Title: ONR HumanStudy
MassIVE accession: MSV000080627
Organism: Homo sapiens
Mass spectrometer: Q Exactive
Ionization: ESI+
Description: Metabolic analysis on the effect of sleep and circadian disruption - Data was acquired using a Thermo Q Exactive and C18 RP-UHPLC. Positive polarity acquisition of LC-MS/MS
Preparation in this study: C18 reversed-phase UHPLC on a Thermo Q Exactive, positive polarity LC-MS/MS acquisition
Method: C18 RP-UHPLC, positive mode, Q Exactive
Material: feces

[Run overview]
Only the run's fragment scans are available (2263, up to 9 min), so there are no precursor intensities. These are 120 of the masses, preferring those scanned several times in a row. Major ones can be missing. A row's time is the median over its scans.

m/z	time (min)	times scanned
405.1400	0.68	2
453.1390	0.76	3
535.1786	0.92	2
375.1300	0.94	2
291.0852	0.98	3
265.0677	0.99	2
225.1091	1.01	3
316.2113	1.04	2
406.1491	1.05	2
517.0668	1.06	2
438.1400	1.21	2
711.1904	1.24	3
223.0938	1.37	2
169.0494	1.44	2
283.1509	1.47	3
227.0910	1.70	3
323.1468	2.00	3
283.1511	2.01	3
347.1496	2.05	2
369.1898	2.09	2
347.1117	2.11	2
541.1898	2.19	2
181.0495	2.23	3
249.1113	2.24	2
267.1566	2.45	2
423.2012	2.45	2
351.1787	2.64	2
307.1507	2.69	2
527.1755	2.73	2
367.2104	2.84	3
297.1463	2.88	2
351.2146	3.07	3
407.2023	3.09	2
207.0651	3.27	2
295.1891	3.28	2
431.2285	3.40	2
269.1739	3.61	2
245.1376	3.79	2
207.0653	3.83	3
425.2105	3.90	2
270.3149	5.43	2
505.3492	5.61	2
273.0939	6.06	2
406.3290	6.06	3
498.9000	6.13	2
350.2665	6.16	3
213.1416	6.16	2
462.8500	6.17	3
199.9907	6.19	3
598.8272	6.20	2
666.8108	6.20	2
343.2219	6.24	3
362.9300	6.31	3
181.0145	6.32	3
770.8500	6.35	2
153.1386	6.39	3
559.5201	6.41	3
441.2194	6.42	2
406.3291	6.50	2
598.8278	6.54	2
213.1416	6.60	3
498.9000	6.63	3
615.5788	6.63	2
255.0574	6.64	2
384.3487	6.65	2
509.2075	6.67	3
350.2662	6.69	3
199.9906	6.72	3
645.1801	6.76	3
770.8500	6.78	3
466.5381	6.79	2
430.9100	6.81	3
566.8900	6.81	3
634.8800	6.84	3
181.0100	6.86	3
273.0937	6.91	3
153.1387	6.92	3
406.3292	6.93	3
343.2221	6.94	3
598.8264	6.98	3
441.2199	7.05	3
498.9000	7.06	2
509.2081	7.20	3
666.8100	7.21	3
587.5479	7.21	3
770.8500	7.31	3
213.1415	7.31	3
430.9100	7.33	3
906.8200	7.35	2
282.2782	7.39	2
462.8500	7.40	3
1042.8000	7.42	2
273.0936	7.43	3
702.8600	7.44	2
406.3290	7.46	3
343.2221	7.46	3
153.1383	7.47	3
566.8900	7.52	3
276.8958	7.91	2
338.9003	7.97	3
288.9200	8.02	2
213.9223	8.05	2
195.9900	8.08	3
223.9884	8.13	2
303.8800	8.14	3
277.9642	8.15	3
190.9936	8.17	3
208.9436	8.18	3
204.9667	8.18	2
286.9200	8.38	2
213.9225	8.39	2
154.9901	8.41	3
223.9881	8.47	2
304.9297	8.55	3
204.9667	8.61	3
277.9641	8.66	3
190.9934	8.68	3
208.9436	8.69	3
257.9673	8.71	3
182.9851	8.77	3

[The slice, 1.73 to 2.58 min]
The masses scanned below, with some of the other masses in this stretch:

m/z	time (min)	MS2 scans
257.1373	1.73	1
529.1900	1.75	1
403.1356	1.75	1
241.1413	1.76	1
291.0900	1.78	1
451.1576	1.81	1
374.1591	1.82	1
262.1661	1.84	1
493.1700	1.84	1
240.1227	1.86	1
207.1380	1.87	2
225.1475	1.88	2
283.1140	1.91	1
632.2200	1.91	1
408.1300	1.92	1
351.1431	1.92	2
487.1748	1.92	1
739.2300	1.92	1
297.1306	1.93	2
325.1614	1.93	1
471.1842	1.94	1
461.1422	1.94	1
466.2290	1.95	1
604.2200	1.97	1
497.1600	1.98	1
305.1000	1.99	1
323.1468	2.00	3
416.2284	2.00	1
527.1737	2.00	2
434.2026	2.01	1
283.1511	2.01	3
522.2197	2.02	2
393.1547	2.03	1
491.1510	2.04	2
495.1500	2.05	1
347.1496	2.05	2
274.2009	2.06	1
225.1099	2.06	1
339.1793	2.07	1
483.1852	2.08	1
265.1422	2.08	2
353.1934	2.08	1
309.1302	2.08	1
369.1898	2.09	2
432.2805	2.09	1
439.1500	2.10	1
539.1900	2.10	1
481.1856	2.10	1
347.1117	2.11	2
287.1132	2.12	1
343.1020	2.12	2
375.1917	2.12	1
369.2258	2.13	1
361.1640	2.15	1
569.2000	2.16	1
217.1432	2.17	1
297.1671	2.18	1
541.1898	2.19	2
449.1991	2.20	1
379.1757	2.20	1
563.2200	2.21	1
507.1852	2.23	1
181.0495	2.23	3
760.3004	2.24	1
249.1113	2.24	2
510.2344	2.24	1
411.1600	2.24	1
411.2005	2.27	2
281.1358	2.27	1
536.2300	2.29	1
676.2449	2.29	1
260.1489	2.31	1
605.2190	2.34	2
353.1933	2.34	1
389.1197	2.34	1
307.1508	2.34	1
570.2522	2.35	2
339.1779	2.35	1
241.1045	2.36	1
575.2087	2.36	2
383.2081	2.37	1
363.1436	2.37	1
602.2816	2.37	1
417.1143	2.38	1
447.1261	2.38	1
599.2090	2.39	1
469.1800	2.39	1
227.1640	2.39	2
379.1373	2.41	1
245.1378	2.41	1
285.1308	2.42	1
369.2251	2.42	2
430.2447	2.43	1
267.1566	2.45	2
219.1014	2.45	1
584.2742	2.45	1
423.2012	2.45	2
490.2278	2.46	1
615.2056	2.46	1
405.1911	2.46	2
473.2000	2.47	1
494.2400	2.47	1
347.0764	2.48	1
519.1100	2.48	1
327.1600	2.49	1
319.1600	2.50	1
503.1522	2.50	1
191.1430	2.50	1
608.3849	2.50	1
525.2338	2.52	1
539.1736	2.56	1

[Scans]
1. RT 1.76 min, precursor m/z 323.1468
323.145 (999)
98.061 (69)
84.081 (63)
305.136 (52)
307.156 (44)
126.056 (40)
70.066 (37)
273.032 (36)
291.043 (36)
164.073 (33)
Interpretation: Losses from the precursor: H2O to 305.136. Small ions: 84.081 C5H10N+, 70.066 C4H8N+. Possible markers: 84.081 (lysine or pipecolate immonium), 70.066 (proline immonium). No formula scored well. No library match.

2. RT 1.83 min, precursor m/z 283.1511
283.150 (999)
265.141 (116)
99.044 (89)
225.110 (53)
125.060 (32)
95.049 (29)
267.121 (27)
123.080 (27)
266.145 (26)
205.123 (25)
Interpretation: Losses from the precursor: H2O to 265.141. No formula scored well. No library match.

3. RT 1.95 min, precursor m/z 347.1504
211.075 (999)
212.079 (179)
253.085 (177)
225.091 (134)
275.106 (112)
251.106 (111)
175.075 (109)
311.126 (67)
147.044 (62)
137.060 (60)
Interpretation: Assigned product ions: 253.085 C16H13O3+, 211.075 C14H11O2+. Tentatively Oc1ccc2cc1-c1cc(ccc1O)CC(O)C(O)CC(O)C(O)C2 or a related isomer (C19H22O6, [M+H]+).
Candidates for C19H22O6 [M+H]+, with the chance of each: Oc1ccc2cc1-c1cc(ccc1O)CC(O)C(O)CC(O)C(O)C2, p=0.35; Oc1ccc2cc1-c1cc(ccc1O)CC(O)C(O)C(O)CC(O)C2, p=0.11; other, p=0.54

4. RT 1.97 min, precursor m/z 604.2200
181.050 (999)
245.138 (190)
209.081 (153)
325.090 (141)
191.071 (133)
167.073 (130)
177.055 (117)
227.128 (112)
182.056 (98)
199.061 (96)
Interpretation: Assigned product ions: 325.090 C15H17O8+, 245.138 C12H21O5+, 209.081 C11H13O4+, 191.071 C11H11O3+, 181.050 C9H9O4+, 177.055 C10H9O3+. Tentatively COc1cc(C(=O)OCC2OC(OC(CO)C(O)c3cc(OC)c(O)c(OC)c3)C(O)C(O)C2O)cc(OC)c1O or a related isomer (C26H34O15, [M+NH4]+). Class: Tannins.
Candidates for C26H34O15 [M+NH4]+, with the chance of each: COc1cc(C(=O)OCC2OC(OC(CO)C(O)c3cc(OC)c(O)c(OC)c3)C(O)C(O)C2O)cc(OC)c1O, p=0.34; COc1cc(C(=O)OCC2OC(Oc3c(OC)cc(C(O)C(O)CO)cc3OC)C(O)C(O)C2O)cc(OC)c1O (in silico), p=0.04; other, p=0.62

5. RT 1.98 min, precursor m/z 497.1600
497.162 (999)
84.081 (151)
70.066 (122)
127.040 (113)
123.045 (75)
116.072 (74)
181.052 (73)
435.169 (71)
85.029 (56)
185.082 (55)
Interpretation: Small ions: 123.045 C7H7O2+, 85.029 C4H5O2+, 84.081 C5H10N+, 70.066 C4H8N+. Possible markers: 84.081 (lysine or pipecolate immonium), 70.066 (proline immonium). No formula scored well. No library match.

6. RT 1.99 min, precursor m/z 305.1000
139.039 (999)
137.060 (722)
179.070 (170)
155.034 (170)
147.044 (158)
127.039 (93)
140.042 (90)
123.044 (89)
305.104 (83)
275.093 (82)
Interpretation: Peaks explained: 139.039 C7H7O3+, 137.060 C8H9O2+. [M+H]+ of C16H16O6; best candidate, uncertain: Symplocosidin, COc1cc(C2Oc3cc(O)cc(O)c3CC2O)ccc1O. Class: Flavonoids.
Candidates for C16H16O6 [M+H]+, with the chance of each: Symplocosidin, COc1cc(C2Oc3cc(O)cc(O)c3CC2O)ccc1O, p=0.54; 4'-O-Methylcatechin, COc1ccc(C2Oc3cc(O)cc(O)c3CC2O)cc1O, p=0.10; other, p=0.36

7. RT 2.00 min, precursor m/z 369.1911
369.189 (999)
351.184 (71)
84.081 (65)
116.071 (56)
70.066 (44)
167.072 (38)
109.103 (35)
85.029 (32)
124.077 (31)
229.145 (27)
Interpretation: Small ions: 116.071 C5H10NO2+, 85.029 C4H5O2+, 84.081 C5H10N+, 70.066 C4H8N+. Possible markers: 84.081 (lysine or pipecolate immonium), 70.066 (proline immonium). No formula scored well. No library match.

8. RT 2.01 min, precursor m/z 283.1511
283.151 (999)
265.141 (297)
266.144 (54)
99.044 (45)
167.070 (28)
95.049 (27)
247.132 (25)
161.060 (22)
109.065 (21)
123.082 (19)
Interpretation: Losses from the precursor: H2O to 265.141. Assigned product ions: 265.141 C13H22NaO4+, 99.044 C5H7O2+, 95.049 C6H7O+. Likely formula C13H24O5 ([M+Na]+, ion C13H24NaO5+).

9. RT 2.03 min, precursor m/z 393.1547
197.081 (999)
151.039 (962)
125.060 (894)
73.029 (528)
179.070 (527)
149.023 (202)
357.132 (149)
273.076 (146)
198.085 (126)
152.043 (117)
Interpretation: The ion at 197.081 would be the monomer if this is a proton-bound dimer. Losses from the precursor: 2 H2O to 357.132. Small ions: 73.029 C3H5O2+. No formula scored well. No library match.

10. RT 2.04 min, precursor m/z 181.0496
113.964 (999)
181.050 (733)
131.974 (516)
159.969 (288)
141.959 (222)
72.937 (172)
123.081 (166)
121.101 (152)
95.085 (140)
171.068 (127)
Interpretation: Ion formula C9H9O4+; adduct and structure open. May be an in-source fragment. Some main peaks are unassigned, so the spectrum may be mixed.

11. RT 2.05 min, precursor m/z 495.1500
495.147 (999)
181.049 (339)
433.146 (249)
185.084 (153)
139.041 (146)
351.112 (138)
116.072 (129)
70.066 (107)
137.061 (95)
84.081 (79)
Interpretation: Small ions: 84.081 C5H10N+, 70.066 C4H8N+. Possible markers: 84.081 (lysine or pipecolate immonium), 70.066 (proline immonium). No formula scored well. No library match.

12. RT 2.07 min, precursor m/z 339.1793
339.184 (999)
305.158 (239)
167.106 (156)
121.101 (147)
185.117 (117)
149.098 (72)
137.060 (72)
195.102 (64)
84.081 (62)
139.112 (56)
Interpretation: Small ions: 139.112 C9H15O+, 121.101 C9H13+, 84.081 C5H10N+. Possible markers: 84.081 (lysine or pipecolate immonium). No formula scored well. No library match.

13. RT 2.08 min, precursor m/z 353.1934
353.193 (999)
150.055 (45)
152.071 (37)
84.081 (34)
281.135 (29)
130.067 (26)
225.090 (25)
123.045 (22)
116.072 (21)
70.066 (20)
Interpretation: Small ions: 84.081 C5H10N+, 70.066 C4H8N+. Possible markers: 84.081 (lysine or pipecolate immonium), 70.066 (proline immonium). No formula scored well. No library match.

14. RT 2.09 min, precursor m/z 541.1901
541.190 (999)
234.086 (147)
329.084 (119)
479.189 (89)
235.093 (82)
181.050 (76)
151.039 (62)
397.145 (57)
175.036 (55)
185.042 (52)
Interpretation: No formula scored well. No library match.

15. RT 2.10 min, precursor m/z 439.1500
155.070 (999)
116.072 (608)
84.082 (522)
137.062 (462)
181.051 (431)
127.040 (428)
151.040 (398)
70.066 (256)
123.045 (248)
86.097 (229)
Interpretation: Small ions: 155.070 C8H11O3+, 123.045 C7H7O2+, 86.097 C5H12N+, 84.082 C5H10N+, 70.066 C4H8N+. Possible markers: 86.097 (leucine or isoleucine immonium), 84.082 (lysine or pipecolate immonium), 70.066 (proline immonium). No formula scored well. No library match.

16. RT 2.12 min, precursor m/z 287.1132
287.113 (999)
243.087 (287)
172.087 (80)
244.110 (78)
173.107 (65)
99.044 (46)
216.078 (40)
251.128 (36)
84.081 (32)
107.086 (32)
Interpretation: Fragment formulas: 243.087 C12H11N4O2+, 172.087 C10H10N3+. Likely 10-(2-hydroxyethyl)-7,8-dimethylbenzo[g]pteridine-2,4-dione, Cc1cc2nc3c(=O)[nH]c(=O)nc-3n(CCO)c2cc1C (C14H14N4O3, [M+H]+).
Candidates for C14H14N4O3 [M+H]+, with the chance of each: 10-(2-hydroxyethyl)-7,8-dimethylbenzo[g]pteridine-2,4-dione, Cc1cc2nc3c(=O)[nH]c(=O)nc-3n(CCO)c2cc1C, p=0.71; other, p=0.29

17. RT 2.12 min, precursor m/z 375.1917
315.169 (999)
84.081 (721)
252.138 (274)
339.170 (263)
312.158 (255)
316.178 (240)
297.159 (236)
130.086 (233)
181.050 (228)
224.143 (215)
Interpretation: Losses from the precursor: 2 H2O to 339.170, C2H4O2 to 315.169. Assigned product ions: 339.170 C20H23N2O3+, 315.169 C18H23N2O3+, 312.158 C19H22NO3+, 297.159 C18H21N2O2+, 252.138 C17H18NO+, 84.081 C5H10N+. Likely formula C20H26N2O5 ([M+H]+, ion C20H27N2O5+).

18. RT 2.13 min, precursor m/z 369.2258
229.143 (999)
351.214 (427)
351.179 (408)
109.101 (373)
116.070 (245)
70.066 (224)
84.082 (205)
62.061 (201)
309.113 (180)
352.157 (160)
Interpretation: Losses from the precursor: H2O to 351.214. Small ions: 116.070 C5H10NO2+, 109.101 C8H13+, 84.082 C5H10N+, 70.066 C4H8N+, 62.061 C2H8NO+. Possible markers: 84.082 (lysine or pipecolate immonium), 70.066 (proline immonium). No formula scored well. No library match.

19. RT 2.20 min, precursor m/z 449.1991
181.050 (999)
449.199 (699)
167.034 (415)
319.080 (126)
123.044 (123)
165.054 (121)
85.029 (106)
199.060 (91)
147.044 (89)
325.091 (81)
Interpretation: Small ions: 123.044 C7H7O2+, 85.029 C4H5O2+. No formula scored well. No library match.

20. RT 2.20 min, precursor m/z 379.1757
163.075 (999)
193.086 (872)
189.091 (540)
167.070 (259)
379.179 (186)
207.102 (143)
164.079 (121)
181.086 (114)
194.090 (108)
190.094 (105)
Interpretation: Best ion formula, uncertain: C20H27O7+. Another ion of the same compound would help confirm this.

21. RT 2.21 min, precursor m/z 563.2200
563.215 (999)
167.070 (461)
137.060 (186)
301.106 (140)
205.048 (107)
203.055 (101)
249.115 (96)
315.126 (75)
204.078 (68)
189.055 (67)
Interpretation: No formula scored well. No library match.

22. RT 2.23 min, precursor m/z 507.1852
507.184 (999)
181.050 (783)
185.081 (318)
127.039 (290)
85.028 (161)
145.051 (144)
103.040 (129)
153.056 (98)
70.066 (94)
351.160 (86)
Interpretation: Small ions: 103.040 C4H7O3+, 85.028 C4H5O2+, 70.066 C4H8N+. No formula scored well. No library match.

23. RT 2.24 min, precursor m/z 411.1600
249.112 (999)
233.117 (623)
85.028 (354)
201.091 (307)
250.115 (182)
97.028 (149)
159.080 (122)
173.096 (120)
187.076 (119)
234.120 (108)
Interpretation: Small ions: 85.028 C4H5O2+. Ranked ion formulas (unconfirmed): C15H27N2O11+ 0.23. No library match.

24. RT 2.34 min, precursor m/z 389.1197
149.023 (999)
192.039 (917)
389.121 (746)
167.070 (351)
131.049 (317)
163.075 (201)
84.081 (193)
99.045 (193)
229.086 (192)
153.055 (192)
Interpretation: Small ions: 84.081 C5H10N+. Possible markers: 84.081 (lysine or pipecolate immonium). No formula scored well. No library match.

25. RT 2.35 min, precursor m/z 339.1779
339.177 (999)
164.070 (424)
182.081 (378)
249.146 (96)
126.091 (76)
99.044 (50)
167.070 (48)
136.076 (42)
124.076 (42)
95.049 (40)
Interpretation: Small ions: 136.076 C8H10NO+. No formula scored well. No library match.

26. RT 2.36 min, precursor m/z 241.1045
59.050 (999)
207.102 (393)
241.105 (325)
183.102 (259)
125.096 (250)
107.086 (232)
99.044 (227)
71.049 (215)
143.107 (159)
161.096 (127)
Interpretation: Assigned ions: 183.102 C10H15O3+, 59.050 C3H7O+. Best ion formula, uncertain: C10H18NaO5+.

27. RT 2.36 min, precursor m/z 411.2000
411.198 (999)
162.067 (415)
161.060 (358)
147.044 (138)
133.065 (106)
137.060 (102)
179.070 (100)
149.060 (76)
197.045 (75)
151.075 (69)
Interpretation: No formula scored well. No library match.

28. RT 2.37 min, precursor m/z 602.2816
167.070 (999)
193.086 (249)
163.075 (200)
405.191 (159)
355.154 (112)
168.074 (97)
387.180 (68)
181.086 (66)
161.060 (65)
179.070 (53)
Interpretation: Likely formula C28H40O13 ([M+NH4]+, ion C28H44NO13+). This scan alone may not settle the call.
Candidates for C28H40O13 [M+NH4]+, with the chance of each: COc1cc(CC(CO)C(COC2OC(CO)C(O)C(O)C2O)Cc2cc(OC)c(O)c(OC)c2)cc(OC)c1O, p=0.17; COCC(Cc1cc(OC)c(O)c(OC)c1)C(COC1OC(CO)C(O)C(O)C1O)Cc1cc(O)c(O)c(OC)c1, p=0.03; other, p=0.80

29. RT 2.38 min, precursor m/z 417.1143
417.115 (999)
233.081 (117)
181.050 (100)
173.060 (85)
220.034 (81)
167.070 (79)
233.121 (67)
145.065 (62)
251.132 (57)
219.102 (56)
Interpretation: Ranked ion formulas (unconfirmed): C20H22ClN4O2S+ 0.09; C17H25N2O6S2+ 0.09. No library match.

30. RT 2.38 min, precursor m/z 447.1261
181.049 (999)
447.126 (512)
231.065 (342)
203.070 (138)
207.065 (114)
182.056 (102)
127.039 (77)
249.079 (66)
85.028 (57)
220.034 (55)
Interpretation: Best ion formula, uncertain: C20H24NaO10+. Another ion of the same compound would help confirm this.

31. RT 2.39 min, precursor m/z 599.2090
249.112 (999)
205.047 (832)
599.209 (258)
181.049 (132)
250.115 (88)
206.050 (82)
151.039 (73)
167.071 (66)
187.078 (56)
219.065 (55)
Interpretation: Likely formula C29H36O12 ([M+Na]+, ion C29H36NaO12+).

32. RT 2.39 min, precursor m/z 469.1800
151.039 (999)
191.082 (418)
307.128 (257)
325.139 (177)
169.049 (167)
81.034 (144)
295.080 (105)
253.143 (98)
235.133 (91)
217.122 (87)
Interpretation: Losses from the precursor: C6H10O5 to 307.128. Ranked ion formulas (unconfirmed): C21H29N2O10+ 0.54; C25H29N2O5S+ 0.15. Top candidate: [M+H]+ of C21H28N2O10. Under C21H29N2O10+: assigned product ions: 307.128 C15H19N2O5+, 191.082 C10H11N2O2+, 151.039 C8H7O3+. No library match.

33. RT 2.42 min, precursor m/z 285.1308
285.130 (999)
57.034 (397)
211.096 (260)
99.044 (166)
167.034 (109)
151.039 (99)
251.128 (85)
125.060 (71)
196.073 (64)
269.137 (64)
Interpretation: Small ions: 57.034 C3H5O+. No formula scored well. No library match.

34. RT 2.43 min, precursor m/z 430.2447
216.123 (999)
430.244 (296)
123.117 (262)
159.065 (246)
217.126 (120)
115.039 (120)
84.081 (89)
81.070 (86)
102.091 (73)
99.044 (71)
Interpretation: Assigned product ions: 216.123 C10H18NO4+, 159.065 C7H11O4+, 123.117 C9H15+. Likely COC(=O)CCC(=O)OCCN1C(C)(C)CC(OC(=O)CCC(=O)OC)CC1(C)C (C21H35NO8, [M+H]+). Class: Carboxylic acids and derivatives.
Candidates for C21H35NO8 [M+H]+, with the chance of each: COC(=O)CCC(=O)OCCN1C(C)(C)CC(OC(=O)CCC(=O)OC)CC1(C)C, p=0.77; other, p=0.23

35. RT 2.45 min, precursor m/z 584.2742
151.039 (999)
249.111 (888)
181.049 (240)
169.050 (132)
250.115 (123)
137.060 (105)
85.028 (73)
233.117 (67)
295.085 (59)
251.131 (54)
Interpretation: Fragments: 249.111 C14H17O4+, 181.049 C9H9O4+, 169.050 C8H9O4+, 151.039 C8H7O3+, 137.060 C8H9O2+, 85.028 C4H5O2+. Best ion formula, uncertain: C28H42NO12+.

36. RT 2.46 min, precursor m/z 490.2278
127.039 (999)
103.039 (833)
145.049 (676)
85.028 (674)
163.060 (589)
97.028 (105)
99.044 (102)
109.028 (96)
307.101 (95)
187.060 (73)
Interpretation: Assigned ions: 163.060 C6H11O5+, 145.049 C6H9O4+, 127.039 C6H7O3+, 103.039 C4H7O3+, 97.028 C5H5O2+, 85.028 C4H5O2+. Tentatively CC(CCc1ccc(O)cc1)OC1OC(COC(=O)CC(C)(O)CC(=O)O)C(O)C(O)C1O or a related isomer (C22H32O11, [M+NH4]+).
Candidates for C22H32O11 [M+NH4]+, with the chance of each: CC(CCc1ccc(O)cc1)OC1OC(COC(=O)CC(C)(O)CC(=O)O)C(O)C(O)C1O, p=0.24; other, p=0.76

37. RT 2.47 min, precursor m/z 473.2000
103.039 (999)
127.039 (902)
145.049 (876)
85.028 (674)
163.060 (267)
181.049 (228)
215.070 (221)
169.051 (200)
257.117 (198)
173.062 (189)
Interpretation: Appears at about the same time as scan 36, and the two masses fit one molecule, C22H32O11, as [M+NH4]+ there and [M+H]+ here. Going by this scan only: Small ions: 103.039 C4H7O3+, 85.028 C4H5O2+. No formula scored well. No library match.

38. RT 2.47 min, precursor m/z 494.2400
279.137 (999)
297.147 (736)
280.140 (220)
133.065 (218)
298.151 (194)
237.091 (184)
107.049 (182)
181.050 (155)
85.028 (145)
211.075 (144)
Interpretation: Assigned product ions: 297.147 C19H21O3+, 237.091 C16H13O2+, 133.065 C9H9O+, 107.049 C7H7O+. Likely formula C25H32O9 ([M+NH4]+, ion C25H36NO9+).

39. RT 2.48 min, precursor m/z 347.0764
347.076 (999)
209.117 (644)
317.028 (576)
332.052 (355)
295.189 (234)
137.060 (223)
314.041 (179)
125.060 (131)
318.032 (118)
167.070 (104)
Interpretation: Assigned ions: 317.028 C15H9O8+, 167.070 C9H11O3+, 137.060 C8H9O2+, 125.060 C7H9O2+. Likely formula C17H14O8 ([M+H]+, ion C17H15O8+).

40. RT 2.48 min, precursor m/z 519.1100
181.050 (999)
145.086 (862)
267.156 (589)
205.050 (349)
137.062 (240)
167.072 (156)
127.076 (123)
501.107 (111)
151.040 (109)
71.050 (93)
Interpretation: Small ions: 127.076 C7H11O2+, 71.050 C4H7O+. No formula scored well. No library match.

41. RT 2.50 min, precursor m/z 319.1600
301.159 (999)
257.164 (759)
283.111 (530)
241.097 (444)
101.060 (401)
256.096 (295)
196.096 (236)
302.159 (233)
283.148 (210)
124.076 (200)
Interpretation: No formula scored well. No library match.

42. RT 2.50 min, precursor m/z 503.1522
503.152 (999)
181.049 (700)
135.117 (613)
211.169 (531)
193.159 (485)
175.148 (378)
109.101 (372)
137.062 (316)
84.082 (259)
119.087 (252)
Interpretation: Small ions: 135.117 C10H15+, 109.101 C8H13+, 84.082 C5H10N+. Possible markers: 84.082 (lysine or pipecolate immonium). No formula scored well. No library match.

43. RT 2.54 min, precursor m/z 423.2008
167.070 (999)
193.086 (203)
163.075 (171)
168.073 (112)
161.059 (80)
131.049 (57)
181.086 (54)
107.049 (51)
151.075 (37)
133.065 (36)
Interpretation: Fragment formulas: 193.086 C11H13O3+, 181.086 C10H13O3+, 167.070 C9H11O3+, 163.075 C10H11O2+, 161.059 C10H9O2+, 131.049 C9H7O+. [M+H]+ of C22H30O8; best candidate, uncertain: 5,5'-Dimethoxysecoisolariciresinol, COc1cc(CC(CO)C(CO)Cc2cc(OC)c(O)c(OC)c2)cc(OC)c1O. Class: Dibenzylbutane lignans.
Candidates for C22H30O8 [M+H]+, with the chance of each: 5,5'-Dimethoxysecoisolariciresinol, COc1cc(CC(CO)C(CO)Cc2cc(OC)c(O)c(OC)c2)cc(OC)c1O, p=0.56; COc1cc(CC(O)C(O)CC(O)CCc2cc(OC)c(O)c(OC)c2)ccc1O, p=0.04; other, p=0.40

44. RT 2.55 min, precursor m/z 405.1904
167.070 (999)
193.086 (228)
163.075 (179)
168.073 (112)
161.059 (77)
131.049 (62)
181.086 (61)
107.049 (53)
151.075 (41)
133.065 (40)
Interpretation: Elutes with scan 43, and together they fit one molecule, C22H30O8, as [M+H]+ there and [M+H-H2O]+ here. So this ion is probably C22H29O7+.

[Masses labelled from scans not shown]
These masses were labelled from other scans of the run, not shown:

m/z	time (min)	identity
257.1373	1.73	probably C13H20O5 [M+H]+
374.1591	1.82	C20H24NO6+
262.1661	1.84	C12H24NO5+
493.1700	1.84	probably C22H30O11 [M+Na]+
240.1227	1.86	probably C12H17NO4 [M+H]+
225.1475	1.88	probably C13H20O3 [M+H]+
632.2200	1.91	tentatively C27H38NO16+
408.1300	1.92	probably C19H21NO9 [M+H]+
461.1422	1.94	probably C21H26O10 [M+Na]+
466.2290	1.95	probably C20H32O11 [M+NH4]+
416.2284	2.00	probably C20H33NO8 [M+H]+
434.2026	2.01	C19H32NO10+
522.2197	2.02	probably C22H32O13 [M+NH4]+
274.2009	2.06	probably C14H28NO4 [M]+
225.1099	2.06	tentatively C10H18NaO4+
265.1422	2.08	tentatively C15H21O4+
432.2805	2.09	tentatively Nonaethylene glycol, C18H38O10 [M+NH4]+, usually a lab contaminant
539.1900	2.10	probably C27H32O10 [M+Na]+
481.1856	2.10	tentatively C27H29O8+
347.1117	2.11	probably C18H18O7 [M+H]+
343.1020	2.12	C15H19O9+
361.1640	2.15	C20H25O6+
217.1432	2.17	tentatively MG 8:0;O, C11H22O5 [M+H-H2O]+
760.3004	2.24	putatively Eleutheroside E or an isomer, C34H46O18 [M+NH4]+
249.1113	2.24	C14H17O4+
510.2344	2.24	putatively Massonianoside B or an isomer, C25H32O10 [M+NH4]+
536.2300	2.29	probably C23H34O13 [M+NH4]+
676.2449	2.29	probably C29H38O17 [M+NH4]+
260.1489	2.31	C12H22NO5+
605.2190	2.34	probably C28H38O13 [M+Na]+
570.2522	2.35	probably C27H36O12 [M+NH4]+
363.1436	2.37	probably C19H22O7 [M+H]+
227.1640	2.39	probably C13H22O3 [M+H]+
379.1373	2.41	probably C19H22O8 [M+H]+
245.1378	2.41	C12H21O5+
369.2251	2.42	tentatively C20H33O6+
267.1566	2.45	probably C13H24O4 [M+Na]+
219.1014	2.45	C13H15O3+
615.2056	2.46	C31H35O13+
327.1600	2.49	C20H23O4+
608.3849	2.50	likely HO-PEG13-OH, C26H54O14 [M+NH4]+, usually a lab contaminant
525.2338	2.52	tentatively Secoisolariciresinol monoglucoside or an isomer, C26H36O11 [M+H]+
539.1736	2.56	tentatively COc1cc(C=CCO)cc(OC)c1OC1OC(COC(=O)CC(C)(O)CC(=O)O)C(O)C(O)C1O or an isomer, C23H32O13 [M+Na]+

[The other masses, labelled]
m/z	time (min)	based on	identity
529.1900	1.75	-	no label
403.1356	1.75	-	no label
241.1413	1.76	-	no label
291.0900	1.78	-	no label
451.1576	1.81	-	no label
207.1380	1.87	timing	probably [M+H-H2O]+ of the molecule that gives 225.1475 (C13H20O3)
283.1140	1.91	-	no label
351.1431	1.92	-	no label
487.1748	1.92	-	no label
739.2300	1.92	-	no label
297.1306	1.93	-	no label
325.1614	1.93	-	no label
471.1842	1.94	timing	probably [M+Na]+ of the molecule that gives 466.2290 (C20H32O11)
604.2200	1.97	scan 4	tentatively COc1cc(C(=O)OCC2OC(OC(CO)C(O)c3cc(OC)c(O)c(OC)c3)C(O)C(O)C2O)cc(OC)c1O or an isomer, C26H34O15 [M+NH4]+
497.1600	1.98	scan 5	no label
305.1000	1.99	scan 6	tentatively Symplocosidin, C16H16O6 [M+H]+
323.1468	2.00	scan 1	no label
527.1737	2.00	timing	probably [M+Na]+ of the molecule that gives 522.2197 (C22H32O13)
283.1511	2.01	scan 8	probably C13H24O5 [M+Na]+
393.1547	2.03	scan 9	no label
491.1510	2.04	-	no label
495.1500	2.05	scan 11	no label
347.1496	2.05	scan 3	tentatively Oc1ccc2cc1-c1cc(ccc1O)CC(O)C(O)CC(O)C(O)C2 or an isomer, C19H22O6 [M+H]+
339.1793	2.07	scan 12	no label
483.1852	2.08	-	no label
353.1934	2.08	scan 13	no label
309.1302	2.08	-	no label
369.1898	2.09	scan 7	no label
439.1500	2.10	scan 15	no label
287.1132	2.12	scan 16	likely 10-(2-hydroxyethyl)-7,8-dimethylbenzo[g]pteridine-2,4-dione, C14H14N4O3 [M+H]+
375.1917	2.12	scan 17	probably C20H26N2O5 [M+H]+
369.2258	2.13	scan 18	no label
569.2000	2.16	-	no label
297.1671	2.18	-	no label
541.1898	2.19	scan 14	no label
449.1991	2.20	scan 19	no label
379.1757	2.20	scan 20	tentatively C20H27O7+
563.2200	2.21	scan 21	no label
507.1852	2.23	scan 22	no label
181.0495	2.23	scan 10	probably C9H9O4+ (the spectrum may be mixed)
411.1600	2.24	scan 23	no label
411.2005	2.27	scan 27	no label
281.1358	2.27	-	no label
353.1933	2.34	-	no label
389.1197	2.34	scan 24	no label
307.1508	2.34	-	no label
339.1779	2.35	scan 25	no label
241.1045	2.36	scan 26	tentatively C10H18NaO5+
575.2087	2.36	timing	probably [M+Na]+ of the molecule that gives 570.2522 (C27H36O12)
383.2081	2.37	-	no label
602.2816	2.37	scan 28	probably C28H40O13 [M+NH4]+
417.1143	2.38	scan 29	no label
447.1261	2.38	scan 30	tentatively C20H24NaO10+
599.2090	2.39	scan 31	probably C29H36O12 [M+Na]+
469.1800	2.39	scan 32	no label
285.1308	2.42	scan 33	no label
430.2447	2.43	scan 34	likely COC(=O)CCC(=O)OCCN1C(C)(C)CC(OC(=O)CCC(=O)OC)CC1(C)C, C21H35NO8 [M+H]+, usually a lab contaminant
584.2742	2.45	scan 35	tentatively C28H42NO12+
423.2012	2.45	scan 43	tentatively 5,5'-Dimethoxysecoisolariciresinol, C22H30O8 [M+H]+
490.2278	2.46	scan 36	tentatively CC(CCc1ccc(O)cc1)OC1OC(COC(=O)CC(C)(O)CC(=O)O)C(O)C(O)C1O or an isomer, C22H32O11 [M+NH4]+
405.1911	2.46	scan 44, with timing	probably [M+H-H2O]+ of the molecule that gives 423.2012 (tentatively 5,5'-Dimethoxysecoisolariciresinol)
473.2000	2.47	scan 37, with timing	probably [M+H]+ of the molecule that gives 490.2278 (C22H32O11)
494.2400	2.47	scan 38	probably C25H32O9 [M+NH4]+
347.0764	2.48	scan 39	probably C17H14O8 [M+H]+
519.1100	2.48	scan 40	no label
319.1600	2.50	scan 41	no label
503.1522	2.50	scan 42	no label
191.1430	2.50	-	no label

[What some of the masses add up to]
- At 1.88 min, 2 masses probably come from one molecule, C13H20O3: 225.1475 [M+H]+ and 207.1380 [M+H-H2O]+.
- At 1.95 min, 2 masses probably come from one molecule, C20H32O11: 466.2290 [M+NH4]+ and 471.1842 [M+Na]+.
- At 2.02 min, 2 masses probably come from one molecule, C22H32O13: 522.2197 [M+NH4]+ and 527.1737 [M+Na]+.
- At 2.35 min, 2 masses probably come from one molecule, C27H36O12: 570.2522 [M+NH4]+ and 575.2087 [M+Na]+.
- At 2.45 min, 2 masses probably come from one molecule, tentatively 5,5'-Dimethoxysecoisolariciresinol (C22H30O8): 423.2012 [M+H]+ and 405.1911 [M+H-H2O]+.
- At 2.46 min, 2 masses probably come from one molecule, tentatively CC(CCc1ccc(O)cc1)OC1OC(COC(=O)CC(C)(O)CC(=O)O)C(O)C(O)C1O or an isomer (C22H32O11): 490.2278 [M+NH4]+ and 473.2000 [M+H]+.